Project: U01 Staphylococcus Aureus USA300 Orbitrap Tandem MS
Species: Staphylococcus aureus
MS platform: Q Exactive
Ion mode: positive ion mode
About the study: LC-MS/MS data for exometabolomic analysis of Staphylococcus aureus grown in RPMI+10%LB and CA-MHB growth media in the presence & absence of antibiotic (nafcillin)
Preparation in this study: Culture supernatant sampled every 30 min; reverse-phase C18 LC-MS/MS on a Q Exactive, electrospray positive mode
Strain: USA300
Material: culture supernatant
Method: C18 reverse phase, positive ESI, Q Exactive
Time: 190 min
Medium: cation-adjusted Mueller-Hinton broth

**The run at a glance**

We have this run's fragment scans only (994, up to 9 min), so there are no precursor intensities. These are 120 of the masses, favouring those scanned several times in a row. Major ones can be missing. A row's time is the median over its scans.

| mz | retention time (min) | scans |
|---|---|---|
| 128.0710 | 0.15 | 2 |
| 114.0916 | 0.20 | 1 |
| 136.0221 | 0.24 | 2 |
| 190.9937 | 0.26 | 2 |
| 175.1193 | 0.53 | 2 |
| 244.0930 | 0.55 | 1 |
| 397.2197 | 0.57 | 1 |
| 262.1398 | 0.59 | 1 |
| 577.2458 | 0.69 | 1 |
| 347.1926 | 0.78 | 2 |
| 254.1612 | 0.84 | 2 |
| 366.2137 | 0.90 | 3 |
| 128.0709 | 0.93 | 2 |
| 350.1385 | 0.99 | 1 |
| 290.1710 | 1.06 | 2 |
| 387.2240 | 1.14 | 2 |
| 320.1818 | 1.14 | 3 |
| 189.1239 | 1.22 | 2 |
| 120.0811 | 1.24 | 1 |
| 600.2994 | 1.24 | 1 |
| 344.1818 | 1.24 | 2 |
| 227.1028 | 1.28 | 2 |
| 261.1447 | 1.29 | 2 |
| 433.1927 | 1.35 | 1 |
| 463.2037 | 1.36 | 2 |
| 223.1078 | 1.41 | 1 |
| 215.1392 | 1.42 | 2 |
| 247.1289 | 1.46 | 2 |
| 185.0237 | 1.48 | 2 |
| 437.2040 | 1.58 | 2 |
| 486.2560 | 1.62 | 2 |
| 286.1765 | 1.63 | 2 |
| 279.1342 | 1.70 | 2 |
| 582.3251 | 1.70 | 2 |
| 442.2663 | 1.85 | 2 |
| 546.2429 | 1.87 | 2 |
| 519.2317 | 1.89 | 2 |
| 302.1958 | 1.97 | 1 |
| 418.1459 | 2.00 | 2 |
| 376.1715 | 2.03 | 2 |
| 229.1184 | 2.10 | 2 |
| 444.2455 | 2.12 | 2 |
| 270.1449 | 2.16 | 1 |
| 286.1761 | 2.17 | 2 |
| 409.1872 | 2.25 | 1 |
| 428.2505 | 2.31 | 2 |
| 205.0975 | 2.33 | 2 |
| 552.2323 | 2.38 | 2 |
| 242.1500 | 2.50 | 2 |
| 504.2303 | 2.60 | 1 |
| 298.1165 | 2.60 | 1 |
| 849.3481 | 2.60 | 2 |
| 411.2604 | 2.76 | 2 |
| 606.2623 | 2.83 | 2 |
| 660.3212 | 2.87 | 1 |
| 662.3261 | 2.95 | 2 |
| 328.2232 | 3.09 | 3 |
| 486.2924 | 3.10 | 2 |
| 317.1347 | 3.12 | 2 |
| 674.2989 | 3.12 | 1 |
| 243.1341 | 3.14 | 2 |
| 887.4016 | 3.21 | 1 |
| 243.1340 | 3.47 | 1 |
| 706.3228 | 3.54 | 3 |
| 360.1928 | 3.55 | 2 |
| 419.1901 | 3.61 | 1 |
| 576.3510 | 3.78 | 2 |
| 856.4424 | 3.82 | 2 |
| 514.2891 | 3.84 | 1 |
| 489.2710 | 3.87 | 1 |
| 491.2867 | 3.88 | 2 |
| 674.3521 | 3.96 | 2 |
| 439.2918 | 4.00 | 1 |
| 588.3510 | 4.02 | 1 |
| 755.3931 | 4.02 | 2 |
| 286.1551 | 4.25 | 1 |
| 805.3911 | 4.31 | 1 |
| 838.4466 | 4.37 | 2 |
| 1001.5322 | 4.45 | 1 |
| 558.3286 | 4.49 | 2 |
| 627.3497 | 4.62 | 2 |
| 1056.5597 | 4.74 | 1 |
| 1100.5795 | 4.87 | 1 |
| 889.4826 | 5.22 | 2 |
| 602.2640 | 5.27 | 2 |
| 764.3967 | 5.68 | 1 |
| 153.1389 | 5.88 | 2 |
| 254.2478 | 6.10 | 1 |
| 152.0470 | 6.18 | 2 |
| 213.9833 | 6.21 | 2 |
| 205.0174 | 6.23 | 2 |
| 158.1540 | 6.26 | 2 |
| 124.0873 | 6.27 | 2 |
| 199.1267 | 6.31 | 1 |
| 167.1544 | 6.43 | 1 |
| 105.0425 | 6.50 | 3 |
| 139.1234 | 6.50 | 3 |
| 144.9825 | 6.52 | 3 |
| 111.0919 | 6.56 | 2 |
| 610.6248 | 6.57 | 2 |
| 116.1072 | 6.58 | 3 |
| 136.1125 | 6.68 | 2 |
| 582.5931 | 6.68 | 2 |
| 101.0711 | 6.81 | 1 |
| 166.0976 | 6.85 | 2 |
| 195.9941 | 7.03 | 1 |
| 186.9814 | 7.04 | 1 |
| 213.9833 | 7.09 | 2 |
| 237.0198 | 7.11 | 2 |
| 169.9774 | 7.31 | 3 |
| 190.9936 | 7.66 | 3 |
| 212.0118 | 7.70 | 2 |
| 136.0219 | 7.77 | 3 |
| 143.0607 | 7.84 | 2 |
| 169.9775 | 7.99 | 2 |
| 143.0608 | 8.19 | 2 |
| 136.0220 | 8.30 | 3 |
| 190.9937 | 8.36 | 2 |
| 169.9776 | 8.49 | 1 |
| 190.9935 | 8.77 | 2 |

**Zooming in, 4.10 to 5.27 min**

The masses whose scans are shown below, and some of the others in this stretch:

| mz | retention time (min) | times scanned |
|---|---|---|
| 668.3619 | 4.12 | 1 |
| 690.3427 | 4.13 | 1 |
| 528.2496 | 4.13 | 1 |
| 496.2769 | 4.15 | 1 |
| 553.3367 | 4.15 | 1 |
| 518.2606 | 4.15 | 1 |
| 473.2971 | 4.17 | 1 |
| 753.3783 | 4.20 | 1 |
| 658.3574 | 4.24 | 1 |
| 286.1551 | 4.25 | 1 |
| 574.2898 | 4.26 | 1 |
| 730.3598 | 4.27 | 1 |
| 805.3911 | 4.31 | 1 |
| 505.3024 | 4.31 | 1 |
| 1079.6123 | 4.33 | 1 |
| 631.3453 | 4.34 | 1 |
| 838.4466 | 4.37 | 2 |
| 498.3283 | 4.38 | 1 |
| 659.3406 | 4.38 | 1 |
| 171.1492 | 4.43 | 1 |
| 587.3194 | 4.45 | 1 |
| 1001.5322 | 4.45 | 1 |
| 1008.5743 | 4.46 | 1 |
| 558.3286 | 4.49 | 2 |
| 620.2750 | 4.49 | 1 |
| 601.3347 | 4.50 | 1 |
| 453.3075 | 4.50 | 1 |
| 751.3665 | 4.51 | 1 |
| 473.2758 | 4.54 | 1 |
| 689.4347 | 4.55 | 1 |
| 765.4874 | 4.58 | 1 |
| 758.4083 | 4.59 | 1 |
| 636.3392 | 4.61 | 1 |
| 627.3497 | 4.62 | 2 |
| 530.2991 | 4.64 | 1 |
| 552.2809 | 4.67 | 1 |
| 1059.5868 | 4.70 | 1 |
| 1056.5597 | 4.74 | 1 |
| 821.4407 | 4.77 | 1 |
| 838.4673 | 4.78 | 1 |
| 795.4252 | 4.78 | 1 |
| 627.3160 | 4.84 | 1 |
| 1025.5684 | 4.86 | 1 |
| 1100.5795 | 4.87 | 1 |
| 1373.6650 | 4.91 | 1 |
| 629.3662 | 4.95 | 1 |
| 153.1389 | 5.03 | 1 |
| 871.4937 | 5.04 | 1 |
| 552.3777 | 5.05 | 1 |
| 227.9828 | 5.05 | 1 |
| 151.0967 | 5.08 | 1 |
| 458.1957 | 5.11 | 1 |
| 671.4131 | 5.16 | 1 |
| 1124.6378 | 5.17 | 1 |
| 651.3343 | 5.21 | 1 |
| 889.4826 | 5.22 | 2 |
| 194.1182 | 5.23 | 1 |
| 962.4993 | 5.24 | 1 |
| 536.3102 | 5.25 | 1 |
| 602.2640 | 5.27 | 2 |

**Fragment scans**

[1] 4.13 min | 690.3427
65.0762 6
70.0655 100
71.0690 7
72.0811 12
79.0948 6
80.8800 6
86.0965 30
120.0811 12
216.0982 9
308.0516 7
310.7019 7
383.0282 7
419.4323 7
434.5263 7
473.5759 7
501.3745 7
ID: Likely formula C30H49N7O10 ([M+Na]+, ion C30H49N7NaO10+). This ion alone may not settle the call. (p = 0.93).
Peaks: 216.0982 C8H14N3O4+; 120.0811 C8H10N+; 86.0965 C5H12N+; 72.0811 C4H10N+; 70.0655 C4H8N+

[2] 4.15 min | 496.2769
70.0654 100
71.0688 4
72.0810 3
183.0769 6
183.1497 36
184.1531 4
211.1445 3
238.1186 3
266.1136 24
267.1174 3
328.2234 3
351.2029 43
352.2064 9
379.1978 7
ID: Likely formula C23H37N5O7 ([M+H]+, ion C23H38N5O7+). (p = 0.94). Class: Polypeptides.
Peaks: 379.1978 C18H27N4O5+; 351.2029 C17H27N4O4+; 266.1136 C12H16N3O4+; 183.1497 C10H19N2O+; 183.0769 C8H11N2O3+; 70.0654 C4H8N+
Structure candidates for C23H37N5O7 [M+H]+, most likely first: 8% CCC(C)C(NC(=O)C1CCCN1C(=O)CNC(=O)C1CCC(=O)N1)C(=O)NC(C(=O)O)C(C)C (in silico); 6% CC(C)CC(NC(=O)C1CCCN1C(=O)CNC(=O)C1CCC(=O)N1)C(=O)NC(C(=O)O)C(C)C (in silico); 86% other

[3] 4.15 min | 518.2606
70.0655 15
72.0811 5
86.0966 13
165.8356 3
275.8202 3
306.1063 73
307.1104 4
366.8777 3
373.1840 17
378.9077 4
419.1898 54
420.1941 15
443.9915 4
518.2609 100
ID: Appears at about the same time as scan 2, and the two masses fit one molecule, C23H37N5O7, as [M+H]+ there and [M+Na]+ here. That would make the ion C23H37N5NaO7+.
Peaks: 518.2609 C23H37N5NaO7+ (precursor); 419.1898 C18H28N4NaO6+ (C5H9NO lost); 373.1840 C17H26N4NaO4+; 86.0966 C5H12N+; 72.0811 C4H10N+; 70.0655 C4H8N+
Structure candidates for C23H37N5O7 [M+Na]+, most likely first: 15% CCC(C)C(NC(=O)C1CCCN1C(=O)CNC(=O)C1CCC(=O)N1)C(=O)NC(C(=O)O)C(C)C (in silico); 7% CC(C)CC(NC(=O)C1CCCN1C(=O)CNC(=O)C1CCC(=O)N1)C(=O)NC(C(=O)O)C(C)C (in silico); 78% other

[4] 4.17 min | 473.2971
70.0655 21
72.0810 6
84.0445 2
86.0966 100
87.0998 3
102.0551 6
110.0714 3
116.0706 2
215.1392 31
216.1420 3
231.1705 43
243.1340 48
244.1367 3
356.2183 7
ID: Likely formula C22H40N4O7 ([M+H]+, ion C22H41N4O7+). (p = 0.96).
Peaks: 356.2183 C17H30N3O5+; 243.1340 C11H19N2O4+; 231.1705 C11H23N2O3+; 215.1392 C10H19N2O3+; 102.0551 C4H8NO2+; 86.0966 C5H12N+; 72.0810 C4H10N+; 70.0655 C4H8N+

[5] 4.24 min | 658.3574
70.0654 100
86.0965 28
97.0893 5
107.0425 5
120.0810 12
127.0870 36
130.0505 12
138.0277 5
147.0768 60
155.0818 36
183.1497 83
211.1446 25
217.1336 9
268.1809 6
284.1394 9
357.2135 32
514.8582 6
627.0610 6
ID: Likely formula C32H47N7O8 ([M+H]+, ion C32H48N7O8+). (p = 0.99). Class: Polypeptides.
Peaks: 357.2135 C16H29N4O5+; 284.1394 C16H18N3O2+; 268.1809 C17H22N3+; 217.1336 C13H17N2O+; 211.1446 C11H19N2O2+; 183.1497 C10H19N2O+; 155.0818 C7H11N2O2+; 147.0768 C5H11N2O3+; 130.0505 C5H8NO3+; 127.0870 C6H11N2O+; 120.0810 C8H10N+; 86.0965 C5H12N+; 70.0654 C4H8N+

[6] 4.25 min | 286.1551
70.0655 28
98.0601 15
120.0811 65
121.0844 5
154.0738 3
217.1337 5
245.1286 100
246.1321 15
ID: Ion formula probably C16H20N3O2+. (p = 0.79).
Peaks: 245.1286 C14H17N2O2+ (C2H3N lost); 217.1337 C13H17N2O+ (C3H3NO lost); 120.0811 C8H10N+; 98.0601 C5H8NO+; 70.0655 C4H8N+

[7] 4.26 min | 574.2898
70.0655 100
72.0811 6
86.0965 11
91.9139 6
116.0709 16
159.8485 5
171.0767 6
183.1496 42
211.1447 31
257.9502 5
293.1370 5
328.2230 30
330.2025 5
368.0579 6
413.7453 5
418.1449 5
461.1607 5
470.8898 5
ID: Likely formula C25H43N5O8S ([M+H]+, ion C25H44N5O8S+). This scan alone may not settle the call. (p = 0.87).
Peaks: 330.2025 C15H28N3O5+; 328.2230 C16H30N3O4+; 293.1370 C20H21S+; 211.1447 C11H19N2O2+; 183.1496 C10H19N2O+; 171.0767 C7H11N2O3+; 116.0709 C5H10NO2+; 86.0965 C5H12N+; 72.0811 C4H10N+; 70.0655 C4H8N+

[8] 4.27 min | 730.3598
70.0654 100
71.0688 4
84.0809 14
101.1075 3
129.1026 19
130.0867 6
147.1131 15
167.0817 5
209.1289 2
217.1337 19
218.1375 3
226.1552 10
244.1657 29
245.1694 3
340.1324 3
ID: Ion formula C35H52N7O8S+; adduct and structure open. (p = 0.99). Class: Carboxylic acids and derivatives.
Peaks: 244.1657 C11H22N3O3+; 226.1552 C11H20N3O2+; 217.1337 C13H17N2O+; 167.0817 C8H11N2O2+; 147.1131 C6H15N2O2+; 130.0867 C6H12NO2+; 129.1026 C6H13N2O+; 84.0809 C5H10N+; 70.0654 C4H8N+

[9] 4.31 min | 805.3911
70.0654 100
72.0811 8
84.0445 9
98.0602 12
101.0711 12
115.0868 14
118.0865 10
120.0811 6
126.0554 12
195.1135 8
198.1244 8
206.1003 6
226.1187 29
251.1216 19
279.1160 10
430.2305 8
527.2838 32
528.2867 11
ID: Likely formula C37H56N8O10S ([M+H]+, ion C37H57N8O10S+). (p = 0.94). Class: Polypeptides.
Peaks: 226.1187 C10H16N3O3+; 198.1244 C9H16N3O2+; 126.0554 C6H8NO2+; 120.0811 C8H10N+; 118.0865 C5H12NO2+; 115.0868 C5H11N2O+; 101.0711 C4H9N2O+; 98.0602 C5H8NO+; 84.0445 C4H6NO+; 72.0811 C4H10N+; 70.0654 C4H8N+
Structure candidates for C37H56N8O10S [M+H]+, most likely first: 19% CSCCC(N)C(=O)NC(Cc1ccccc1)C(=O)N1CCCC1C(=O)N1CCCC1C(=O)NC(CCC(N)=O)C(=O)NC(CO)C(=O)NC(C(=O)O)C(C)C (in silico); 81% other

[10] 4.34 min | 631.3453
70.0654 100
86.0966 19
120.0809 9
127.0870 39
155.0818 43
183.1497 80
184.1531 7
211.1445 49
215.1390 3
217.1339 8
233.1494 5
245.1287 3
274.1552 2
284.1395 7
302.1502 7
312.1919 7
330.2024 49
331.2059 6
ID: Ion formula C31H47N6O8+; adduct and structure open. (p = 0.99). Class: Polypeptides.
Peaks: 330.2024 C15H28N3O5+; 312.1919 C15H26N3O4+; 302.1502 C16H20N3O3+; 284.1395 C16H18N3O2+; 233.1494 C10H21N2O4+; 217.1339 C13H17N2O+; 211.1445 C11H19N2O2+; 183.1497 C10H19N2O+; 155.0818 C7H11N2O2+; 127.0870 C6H11N2O+; 120.0809 C8H10N+; 86.0966 C5H12N+; 70.0654 C4H8N+

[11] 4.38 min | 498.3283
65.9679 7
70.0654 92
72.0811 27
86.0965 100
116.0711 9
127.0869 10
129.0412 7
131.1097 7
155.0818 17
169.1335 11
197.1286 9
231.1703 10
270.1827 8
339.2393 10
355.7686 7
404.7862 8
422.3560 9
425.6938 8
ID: Likely formula C24H43N5O6 ([M+H]+, ion C24H44N5O6+). (p = 0.95). Class: Polypeptides.
Peaks: 339.2393 C17H31N4O3+; 231.1703 C11H23N2O3+; 197.1286 C10H17N2O2+; 169.1335 C9H17N2O+; 155.0818 C7H11N2O2+; 127.0869 C6H11N2O+; 116.0711 C5H10NO2+; 86.0965 C5H12N+; 72.0811 C4H10N+; 70.0654 C4H8N+

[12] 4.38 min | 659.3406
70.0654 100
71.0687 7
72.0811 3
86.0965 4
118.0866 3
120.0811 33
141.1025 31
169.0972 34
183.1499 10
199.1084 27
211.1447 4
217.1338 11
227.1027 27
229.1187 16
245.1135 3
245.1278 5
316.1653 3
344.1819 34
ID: Ion formula C32H47N6O9+; adduct and structure open. (p = 1.00). Class: Carboxylic acids and derivatives.
Peaks: 344.1819 C15H26N3O6+; 229.1187 C10H17N2O4+; 227.1027 C10H15N2O4+; 217.1338 C13H17N2O+; 199.1084 C9H15N2O3+; 183.1499 C10H19N2O+; 169.0972 C8H13N2O2+; 141.1025 C7H13N2O+; 120.0811 C8H10N+; 70.0654 C4H8N+

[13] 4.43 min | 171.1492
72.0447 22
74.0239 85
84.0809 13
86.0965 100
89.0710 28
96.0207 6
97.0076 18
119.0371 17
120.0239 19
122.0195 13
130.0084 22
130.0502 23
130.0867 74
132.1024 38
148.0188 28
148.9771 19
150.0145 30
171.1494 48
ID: Ion formula probably C9H19N2O+. May be an in-source fragment. Much of the strong signal is not assigned to this ion.

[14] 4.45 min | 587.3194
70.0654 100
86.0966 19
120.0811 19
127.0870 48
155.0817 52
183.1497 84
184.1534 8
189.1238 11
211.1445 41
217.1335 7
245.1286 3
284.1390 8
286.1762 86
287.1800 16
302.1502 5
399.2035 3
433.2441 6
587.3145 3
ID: Likely formula C29H42N6O7 ([M+H]+, ion C29H43N6O7+). (p = 0.99). Class: Polypeptides.
Peaks: 587.3145 C29H43N6O7+ (precursor); 433.2441 C22H33N4O5+; 302.1502 C16H20N3O3+; 286.1762 C13H24N3O4+; 284.1390 C16H18N3O2+; 217.1335 C13H17N2O+; 211.1445 C11H19N2O2+; 189.1238 C8H17N2O3+; 183.1497 C10H19N2O+; 155.0817 C7H11N2O2+; 127.0870 C6H11N2O+; 120.0811 C8H10N+; 86.0966 C5H12N+; 70.0654 C4H8N+
Structure candidates for C29H42N6O7 [M+H]+, most likely first: 18% CC(C)CC(NC(=O)C1CCCN1C(=O)C(Cc1ccccc1)NC(=O)C1CCCN1C(=O)CN)C(=O)NCC(=O)O (in silico); 82% other

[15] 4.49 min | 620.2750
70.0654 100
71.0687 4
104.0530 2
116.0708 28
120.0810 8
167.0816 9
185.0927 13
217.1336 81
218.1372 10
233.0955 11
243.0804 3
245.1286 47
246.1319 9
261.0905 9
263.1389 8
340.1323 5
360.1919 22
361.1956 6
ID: Likely formula C29H41N5O8S ([M+H]+, ion C29H42N5O8S+). (p = 0.99). Class: Polypeptides.
Peaks: 263.1389 C14H19N2O3+; 245.1286 C14H17N2O2+; 217.1336 C13H17N2O+; 185.0927 C8H13N2O3+; 167.0816 C8H11N2O2+; 120.0810 C8H10N+; 116.0708 C5H10NO2+; 70.0654 C4H8N+
Structure candidates for C29H41N5O8S [M+H]+, most likely first: 23% CSCCC(NC(=O)C(N)CCC(=O)O)C(=O)N1CCCC1C(=O)NC(Cc1ccccc1)C(=O)N1CCCC1C(=O)O (in silico); 77% other

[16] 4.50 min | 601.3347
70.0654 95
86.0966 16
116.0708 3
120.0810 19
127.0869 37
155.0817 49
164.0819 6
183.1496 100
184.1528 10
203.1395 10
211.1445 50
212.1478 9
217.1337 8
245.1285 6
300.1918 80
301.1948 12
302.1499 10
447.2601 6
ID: Likely formula C30H44N6O7 ([M+H]+, ion C30H45N6O7+). (p = 0.99). Class: Polypeptides.
Peaks: 447.2601 C23H35N4O5+; 302.1499 C16H20N3O3+; 300.1918 C14H26N3O4+; 245.1285 C14H17N2O2+; 217.1337 C13H17N2O+; 211.1445 C11H19N2O2+; 203.1395 C9H19N2O3+; 183.1496 C10H19N2O+; 164.0819 C8H10N3O+; 155.0817 C7H11N2O2+; 127.0869 C6H11N2O+; 120.0810 C8H10N+; 86.0966 C5H12N+; 70.0654 C4H8N+
Structure candidates for C30H44N6O7 [M+H]+, most likely first: 8% CC(C)CC(NC(=O)C1CCCN1C(=O)C(Cc1ccccc1)NC(=O)C1CCCN1C(=O)CN)C(=O)NC(C)C(=O)O (in silico); 4% CCC(C)C(NC(=O)C1CCCN1C(=O)C(Cc1ccccc1)NC(=O)C1CCCN1C(=O)CN)C(=O)NC(C)C(=O)O (in silico); 88% other

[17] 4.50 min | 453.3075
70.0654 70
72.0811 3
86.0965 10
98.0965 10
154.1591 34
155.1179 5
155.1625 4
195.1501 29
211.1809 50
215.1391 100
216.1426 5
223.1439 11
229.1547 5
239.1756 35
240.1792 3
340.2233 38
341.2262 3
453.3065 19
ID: Likely formula C23H40N4O5 ([M+H]+, ion C23H41N4O5+). (p = 0.94).
Peaks: 453.3065 C23H41N4O5+ (precursor); 340.2233 C17H30N3O4+; 239.1756 C13H23N2O2+; 229.1547 C11H21N2O3+; 223.1439 C12H19N2O2+; 215.1391 C10H19N2O3+; 211.1809 C12H23N2O+; 195.1501 C11H19N2O+; 155.1179 C8H15N2O+; 154.1591 C10H20N+; 98.0965 C6H12N+; 86.0965 C5H12N+; 70.0654 C4H8N+

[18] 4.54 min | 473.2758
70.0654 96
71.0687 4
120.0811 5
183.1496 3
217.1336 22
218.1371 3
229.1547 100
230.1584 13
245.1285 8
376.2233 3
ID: Ion formula C25H37N4O5+; adduct and structure open. (p = 0.94). Class: Polypeptides.
Peaks: 245.1285 C14H17N2O2+; 229.1547 C11H21N2O3+; 217.1336 C13H17N2O+; 120.0811 C8H10N+; 70.0654 C4H8N+

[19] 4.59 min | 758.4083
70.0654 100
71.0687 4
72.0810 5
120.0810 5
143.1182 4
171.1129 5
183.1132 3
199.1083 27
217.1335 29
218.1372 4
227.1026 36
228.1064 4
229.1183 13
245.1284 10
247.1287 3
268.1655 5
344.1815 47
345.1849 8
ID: Ion formula C37H56N7O10+; adduct and structure open. (p = 0.99). Class: Carboxylic acids and derivatives.
Peaks: 344.1815 C15H26N3O6+; 268.1655 C13H22N3O3+; 245.1284 C14H17N2O2+; 229.1183 C10H17N2O4+; 227.1026 C10H15N2O4+; 217.1335 C13H17N2O+; 199.1083 C9H15N2O3+; 171.1129 C8H15N2O2+; 120.0810 C8H10N+; 72.0810 C4H10N+; 70.0654 C4H8N+

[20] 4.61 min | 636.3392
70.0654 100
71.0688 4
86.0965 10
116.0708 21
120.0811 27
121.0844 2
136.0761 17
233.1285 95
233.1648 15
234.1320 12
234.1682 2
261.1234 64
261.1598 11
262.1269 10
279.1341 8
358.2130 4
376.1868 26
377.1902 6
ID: Likely formula C34H45N5O7 ([M+H]+, ion C34H46N5O7+). (p = 1.00).
Peaks: 376.1868 C19H26N3O5+; 279.1341 C14H19N2O4+; 261.1598 C15H21N2O2+; 261.1234 C14H17N2O3+; 233.1648 C14H21N2O+; 233.1285 C13H17N2O2+; 136.0761 C8H10NO+; 120.0811 C8H10N+; 116.0708 C5H10NO2+; 86.0965 C5H12N+; 70.0654 C4H8N+
Structure candidates for C34H45N5O7 [M+H]+, most likely first: 7% CCC(C)C(NC(=O)C(N)Cc1ccccc1)C(=O)N1CCCC1C(=O)NC(Cc1ccc(O)cc1)C(=O)N1CCCC1C(=O)O (in silico); 3% CC(C)CC(NC(=O)C(N)Cc1ccccc1)C(=O)N1CCCC1C(=O)NC(Cc1ccc(O)cc1)C(=O)N1CCCC1C(=O)O (in silico); 90% other

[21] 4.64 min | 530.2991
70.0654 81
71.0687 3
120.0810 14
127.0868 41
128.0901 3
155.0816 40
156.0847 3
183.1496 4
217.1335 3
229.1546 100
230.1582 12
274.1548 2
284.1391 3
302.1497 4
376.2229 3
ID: Likely formula C27H39N5O6 ([M+H]+, ion C27H40N5O6+). (p = 1.00). Class: Polypeptides.
Peaks: 302.1497 C16H20N3O3+; 229.1546 C11H21N2O3+; 155.0816 C7H11N2O2+; 127.0868 C6H11N2O+; 120.0810 C8H10N+; 70.0654 C4H8N+
Structure candidates for C27H39N5O6 [M+H]+, most likely first: 49% CCC(C)C(NC(=O)C1CCCN1C(=O)C(Cc1ccccc1)NC(=O)C1CCCN1C(=O)CN)C(=O)O; 21% CC(C)CC(NC(=O)C1CCCN1C(=O)C(Cc1ccccc1)NC(=O)C1CCCN1C(=O)CN)C(=O)O; 30% other

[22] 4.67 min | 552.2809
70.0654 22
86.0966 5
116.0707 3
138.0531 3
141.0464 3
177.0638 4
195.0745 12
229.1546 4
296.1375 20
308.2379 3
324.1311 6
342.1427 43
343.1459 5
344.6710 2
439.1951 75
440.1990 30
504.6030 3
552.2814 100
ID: Appears at about the same time as scan 21, and the two masses fit one molecule, C27H39N5O6, as [M+H]+ there and [M+Na]+ here. That would make the ion C27H39N5NaO6+.
Peaks: 552.2814 C27H39N5NaO6+ (precursor); 439.1951 C21H28N4NaO5+; 296.1375 C15H19N3NaO2+; 229.1546 C11H21N2O3+; 195.0745 C7H12N2NaO3+; 177.0638 C7H10N2NaO2+; 86.0966 C5H12N+; 70.0654 C4H8N+
Structure candidates for C27H39N5O6 [M+Na]+, most likely first: 7% CCC(C)C(NC(=O)C1CCCN1C(=O)C(Cc1ccccc1)NC(=O)CNC(=O)C1CCCN1)C(=O)O (in silico); 4% CCC(C)C(NC(=O)C1CCCN1C(=O)C(Cc1ccccc1)NC(=O)C1CCCN1C(=O)CN)C(=O)O; 3% CC(C)CC(NC(=O)C1CCCN1C(=O)C(Cc1ccccc1)NC(=O)CNC(=O)C1CCCN1)C(=O)O (in silico); 86% other

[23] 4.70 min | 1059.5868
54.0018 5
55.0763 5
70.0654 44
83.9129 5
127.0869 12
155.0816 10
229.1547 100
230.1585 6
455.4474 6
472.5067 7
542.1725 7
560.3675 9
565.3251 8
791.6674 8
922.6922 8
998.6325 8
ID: Elutes with scan 21, and the two masses fit one molecule, C27H39N5O6, as [M+H]+ there and [2M+H]+ here. Going by this scan only: Ion formula probably C52H87N2O20+. (p = 0.60).
Peaks: 455.4474 C29H59O3+; 229.1547 C11H21N2O3+; 155.0816 C7H11N2O2+; 127.0869 C6H11N2O+; 70.0654 C4H8N+

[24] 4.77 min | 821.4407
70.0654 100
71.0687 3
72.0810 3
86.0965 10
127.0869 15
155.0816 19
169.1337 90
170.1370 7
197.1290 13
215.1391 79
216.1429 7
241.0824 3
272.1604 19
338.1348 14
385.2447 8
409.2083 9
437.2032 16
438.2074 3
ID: Likely formula C38H60N8O12 ([M+H]+, ion C38H61N8O12+). (p = 0.97). Class: Polypeptides.
Peaks: 338.1348 C15H20N3O6+; 272.1604 C12H22N3O4+; 215.1391 C10H19N2O3+; 197.1290 C10H17N2O2+; 169.1337 C9H17N2O+; 155.0816 C7H11N2O2+; 127.0869 C6H11N2O+; 86.0965 C5H12N+; 70.0654 C4H8N+
Structure candidates for C38H60N8O12 [M+H]+, most likely first: 19% CC(C)CC(NC(=O)C(NC(=O)C1CCCN1C(=O)C(CCC(=O)O)NC(=O)C1CCC(=O)N1)C(C)C)C(=O)NCC(=O)N1CCCC1C(=O)NC(C(=O)O)C(C)C (in silico); 81% other

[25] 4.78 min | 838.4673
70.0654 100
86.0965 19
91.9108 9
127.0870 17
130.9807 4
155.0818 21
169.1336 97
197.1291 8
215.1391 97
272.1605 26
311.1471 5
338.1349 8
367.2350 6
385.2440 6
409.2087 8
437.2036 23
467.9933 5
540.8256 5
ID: Comes out with scan 24, and together they fit one molecule, C38H60N8O12, as [M+H]+ there and [M+NH4]+ here. That would make the ion C38H64N9O12+.
Peaks: 338.1349 C15H20N3O6+; 311.1471 C12H19N6O4+; 272.1605 C12H22N3O4+; 215.1391 C10H19N2O3+; 197.1291 C10H17N2O2+; 169.1336 C9H17N2O+; 155.0818 C7H11N2O2+; 127.0870 C6H11N2O+; 86.0965 C5H12N+; 70.0654 C4H8N+
Structure candidates for C38H60N8O12 [M+NH4]+, most likely first: 21% CC(C)CC(NC(=O)C(NC(=O)C1CCCN1C(=O)C(CCC(=O)O)NC(=O)C1CCC(=O)N1)C(C)C)C(=O)NCC(=O)N1CCCC1C(=O)NC(C(=O)O)C(C)C (in silico); 79% other

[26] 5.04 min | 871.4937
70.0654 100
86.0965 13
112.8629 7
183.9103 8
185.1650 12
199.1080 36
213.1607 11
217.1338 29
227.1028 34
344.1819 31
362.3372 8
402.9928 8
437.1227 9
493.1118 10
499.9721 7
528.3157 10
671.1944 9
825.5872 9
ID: Low-mass fragments fit 86.0965 C5H12N+, 70.0654 C4H8N+. Often a marker: 70.0654 (proline immonium); isomers are possible. No formula scored well. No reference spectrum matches.

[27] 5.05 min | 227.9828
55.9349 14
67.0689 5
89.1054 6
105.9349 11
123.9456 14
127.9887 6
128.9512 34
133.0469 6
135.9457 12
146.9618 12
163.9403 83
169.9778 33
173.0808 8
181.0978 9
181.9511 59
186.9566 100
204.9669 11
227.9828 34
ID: Reads as inorganic or metal-containing ion. (p = 0.80)

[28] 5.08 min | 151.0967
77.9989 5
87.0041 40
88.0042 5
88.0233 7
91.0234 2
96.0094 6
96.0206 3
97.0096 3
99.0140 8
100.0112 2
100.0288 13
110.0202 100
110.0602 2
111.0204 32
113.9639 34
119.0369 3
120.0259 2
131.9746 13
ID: Ion formula probably C6H15O4+. Much of the strong signal is not assigned to this ion.

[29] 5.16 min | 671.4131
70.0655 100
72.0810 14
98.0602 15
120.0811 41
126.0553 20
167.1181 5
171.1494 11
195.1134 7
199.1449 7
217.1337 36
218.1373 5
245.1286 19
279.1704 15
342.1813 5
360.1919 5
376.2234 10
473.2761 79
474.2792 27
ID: Tentatively CC(C)CC(NC(=O)C(Cc1ccccc1)NC(=O)C1CCCN1C(=O)C1CCCN1C(=O)C(NC(=O)C(N)C(C)C)C(C)C)C(=O)O or a related isomer (C35H54N6O7, [M+H]+). (p = 0.60). Class: Polypeptides.
Peaks: 473.2761 C25H37N4O5+; 376.2234 C20H30N3O4+; 360.1919 C19H26N3O4+; 342.1813 C19H24N3O3+; 279.1704 C15H23N2O3+; 245.1286 C14H17N2O2+; 217.1337 C13H17N2O+; 199.1449 C10H19N2O2+; 195.1134 C10H15N2O2+; 171.1494 C9H19N2O+; 167.1181 C9H15N2O+; 126.0553 C6H8NO2+; 120.0811 C8H10N+; 98.0602 C5H8NO+; 72.0810 C4H10N+; 70.0655 C4H8N+

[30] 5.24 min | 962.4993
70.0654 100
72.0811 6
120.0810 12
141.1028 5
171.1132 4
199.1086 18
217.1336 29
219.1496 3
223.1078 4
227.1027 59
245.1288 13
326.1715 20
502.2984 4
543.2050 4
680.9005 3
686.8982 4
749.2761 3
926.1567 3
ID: Likely formula C48H67N9O12 ([M+H]+, ion C48H68N9O12+). (p = 0.90).
Peaks: 245.1288 C14H17N2O2+; 227.1027 C10H15N2O4+; 217.1336 C13H17N2O+; 199.1086 C9H15N2O3+; 171.1132 C8H15N2O2+; 141.1028 C7H13N2O+; 120.0810 C8H10N+; 72.0811 C4H10N+; 70.0654 C4H8N+
Structure candidates for C48H67N9O12 [M+H]+, most likely first: 10% CC(NC(=O)C(N)C(C)C)C(=O)N1CCCC1C(=O)NC(Cc1ccccc1)C(=O)N1CCCC1C(=O)NC(CCC(=O)O)C(=O)NC(C(=O)NC(Cc1ccccc1)C(=O)NCC(=O)O)C(C)C (in silico); 90% other

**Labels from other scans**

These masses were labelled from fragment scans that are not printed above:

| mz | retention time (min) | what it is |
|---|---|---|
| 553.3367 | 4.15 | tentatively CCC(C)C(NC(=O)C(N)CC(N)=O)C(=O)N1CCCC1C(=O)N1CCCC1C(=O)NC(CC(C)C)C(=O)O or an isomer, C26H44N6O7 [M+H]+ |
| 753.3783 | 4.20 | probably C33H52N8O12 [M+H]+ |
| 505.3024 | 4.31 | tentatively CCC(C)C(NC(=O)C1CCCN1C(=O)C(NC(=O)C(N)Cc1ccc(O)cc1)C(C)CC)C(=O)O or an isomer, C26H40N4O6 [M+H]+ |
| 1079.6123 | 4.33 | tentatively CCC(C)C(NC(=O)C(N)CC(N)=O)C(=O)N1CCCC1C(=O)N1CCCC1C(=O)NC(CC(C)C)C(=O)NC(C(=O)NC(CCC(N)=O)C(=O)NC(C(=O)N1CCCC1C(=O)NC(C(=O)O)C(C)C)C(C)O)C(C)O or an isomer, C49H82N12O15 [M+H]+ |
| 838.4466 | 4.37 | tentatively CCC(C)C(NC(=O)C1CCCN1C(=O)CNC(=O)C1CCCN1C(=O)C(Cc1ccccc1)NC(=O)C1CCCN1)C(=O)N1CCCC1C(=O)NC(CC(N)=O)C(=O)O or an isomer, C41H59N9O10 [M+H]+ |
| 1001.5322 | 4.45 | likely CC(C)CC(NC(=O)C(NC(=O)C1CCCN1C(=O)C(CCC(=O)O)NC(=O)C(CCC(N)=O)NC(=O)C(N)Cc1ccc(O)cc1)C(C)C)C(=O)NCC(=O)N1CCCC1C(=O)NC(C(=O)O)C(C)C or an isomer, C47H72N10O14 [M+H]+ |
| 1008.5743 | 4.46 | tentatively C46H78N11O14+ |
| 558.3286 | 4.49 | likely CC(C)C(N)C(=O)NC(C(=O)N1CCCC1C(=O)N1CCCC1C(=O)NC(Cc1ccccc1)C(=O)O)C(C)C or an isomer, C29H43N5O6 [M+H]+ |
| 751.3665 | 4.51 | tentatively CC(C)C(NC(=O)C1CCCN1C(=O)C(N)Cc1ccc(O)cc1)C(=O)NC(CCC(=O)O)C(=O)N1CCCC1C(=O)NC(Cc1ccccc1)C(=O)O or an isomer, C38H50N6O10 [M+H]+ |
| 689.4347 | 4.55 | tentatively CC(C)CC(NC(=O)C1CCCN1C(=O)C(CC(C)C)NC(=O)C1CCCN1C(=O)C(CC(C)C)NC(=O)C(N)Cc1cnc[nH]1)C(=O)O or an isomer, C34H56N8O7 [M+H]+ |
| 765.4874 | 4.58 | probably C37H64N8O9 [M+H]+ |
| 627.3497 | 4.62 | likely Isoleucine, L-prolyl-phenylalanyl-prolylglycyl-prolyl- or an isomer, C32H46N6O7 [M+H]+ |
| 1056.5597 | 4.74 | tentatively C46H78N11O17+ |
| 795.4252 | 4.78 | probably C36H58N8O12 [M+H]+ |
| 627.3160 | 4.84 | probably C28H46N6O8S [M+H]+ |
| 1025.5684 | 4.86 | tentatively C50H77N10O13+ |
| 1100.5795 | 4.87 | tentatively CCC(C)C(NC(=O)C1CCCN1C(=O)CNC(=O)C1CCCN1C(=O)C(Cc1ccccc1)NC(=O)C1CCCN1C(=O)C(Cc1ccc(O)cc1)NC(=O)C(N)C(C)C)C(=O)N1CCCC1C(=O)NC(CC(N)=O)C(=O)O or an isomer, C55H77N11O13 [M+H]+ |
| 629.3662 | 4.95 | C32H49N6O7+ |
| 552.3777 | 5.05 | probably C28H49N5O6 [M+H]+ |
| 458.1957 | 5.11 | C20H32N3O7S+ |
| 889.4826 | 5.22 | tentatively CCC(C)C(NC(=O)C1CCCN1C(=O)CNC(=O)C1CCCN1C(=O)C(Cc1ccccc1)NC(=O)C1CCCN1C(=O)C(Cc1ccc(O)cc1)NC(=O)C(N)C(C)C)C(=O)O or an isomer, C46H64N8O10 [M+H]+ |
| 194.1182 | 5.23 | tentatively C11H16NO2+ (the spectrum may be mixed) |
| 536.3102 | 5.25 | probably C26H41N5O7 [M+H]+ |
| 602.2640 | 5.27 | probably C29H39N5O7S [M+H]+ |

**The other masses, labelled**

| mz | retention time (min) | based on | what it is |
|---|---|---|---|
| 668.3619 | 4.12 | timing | probably [M+H]+ of the molecule that gives 690.3427 (C30H49N7O10) |
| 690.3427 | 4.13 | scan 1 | probably C30H49N7O10 [M+Na]+ |
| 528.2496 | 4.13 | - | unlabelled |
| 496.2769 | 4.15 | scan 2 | probably C23H37N5O7 [M+H]+ |
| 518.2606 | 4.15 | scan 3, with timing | probably [M+Na]+ of the molecule that gives 496.2769 (C23H37N5O7) |
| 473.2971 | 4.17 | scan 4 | probably C22H40N4O7 [M+H]+ |
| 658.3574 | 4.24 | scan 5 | probably C32H47N7O8 [M+H]+ |
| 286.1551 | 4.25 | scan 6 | tentatively C16H20N3O2+ |
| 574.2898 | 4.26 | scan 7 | probably C25H43N5O8S [M+H]+ |
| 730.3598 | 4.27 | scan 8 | C35H52N7O8S+ |
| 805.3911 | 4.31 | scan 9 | probably C37H56N8O10S [M+H]+ |
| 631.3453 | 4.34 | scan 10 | C31H47N6O8+ |
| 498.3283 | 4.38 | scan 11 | probably C24H43N5O6 [M+H]+ |
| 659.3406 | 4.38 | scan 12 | C32H47N6O9+ |
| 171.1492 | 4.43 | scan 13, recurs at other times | tentatively C9H19N2O+ (the spectrum may be mixed) (perhaps background, or a peak's tail) |
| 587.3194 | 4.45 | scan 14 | probably C29H42N6O7 [M+H]+ |
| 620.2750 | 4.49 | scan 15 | probably C29H41N5O8S [M+H]+ |
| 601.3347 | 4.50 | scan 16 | probably C30H44N6O7 [M+H]+ |
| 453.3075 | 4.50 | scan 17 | probably C23H40N4O5 [M+H]+ |
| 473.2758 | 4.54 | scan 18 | C25H37N4O5+ |
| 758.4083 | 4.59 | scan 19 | C37H56N7O10+ |
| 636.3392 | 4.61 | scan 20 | probably C34H45N5O7 [M+H]+ |
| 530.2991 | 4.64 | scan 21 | probably C27H39N5O6 [M+H]+ |
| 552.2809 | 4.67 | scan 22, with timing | probably [M+Na]+ of the molecule that gives 530.2991 (C27H39N5O6) |
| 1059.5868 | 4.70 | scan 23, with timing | tentatively C52H87N2O20+, though it may just be [2M+H]+ of the molecule that gives 530.2991 (C27H39N5O6) |
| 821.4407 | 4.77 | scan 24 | probably C38H60N8O12 [M+H]+ |
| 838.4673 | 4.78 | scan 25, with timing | probably [M+NH4]+ of the molecule that gives 821.4407 (C38H60N8O12) |
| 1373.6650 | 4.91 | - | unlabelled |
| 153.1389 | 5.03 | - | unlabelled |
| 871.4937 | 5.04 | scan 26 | unlabelled |
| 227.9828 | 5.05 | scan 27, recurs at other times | probably an inorganic or metal-containing ion (perhaps background, or a peak's tail) |
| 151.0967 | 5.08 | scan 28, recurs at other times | tentatively C6H15O4+ (the spectrum may be mixed) (perhaps background, or a peak's tail) |
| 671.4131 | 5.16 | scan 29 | tentatively CC(C)CC(NC(=O)C(Cc1ccccc1)NC(=O)C1CCCN1C(=O)C1CCCN1C(=O)C(NC(=O)C(N)C(C)C)C(C)C)C(=O)O or an isomer, C35H54N6O7 [M+H]+ |
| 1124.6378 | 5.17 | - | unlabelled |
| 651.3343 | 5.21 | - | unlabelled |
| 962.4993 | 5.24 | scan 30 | probably C48H67N9O12 [M+H]+ |

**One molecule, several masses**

- At 4.13 min, 2 masses probably come from one molecule, C30H49N7O10: 690.3427 [M+Na]+ and 668.3619 [M+H]+.
- At 4.15 min, 2 masses probably come from one molecule, C23H37N5O7: 496.2769 [M+H]+ and 518.2606 [M+Na]+.
- At 4.64 min, 2 masses probably come from one molecule, C27H39N5O6: 530.2991 [M+H]+ and 552.2809 [M+Na]+.
- At 4.77 min, 2 masses probably come from one molecule, C38H60N8O12: 821.4407 [M+H]+ and 838.4673 [M+NH4]+.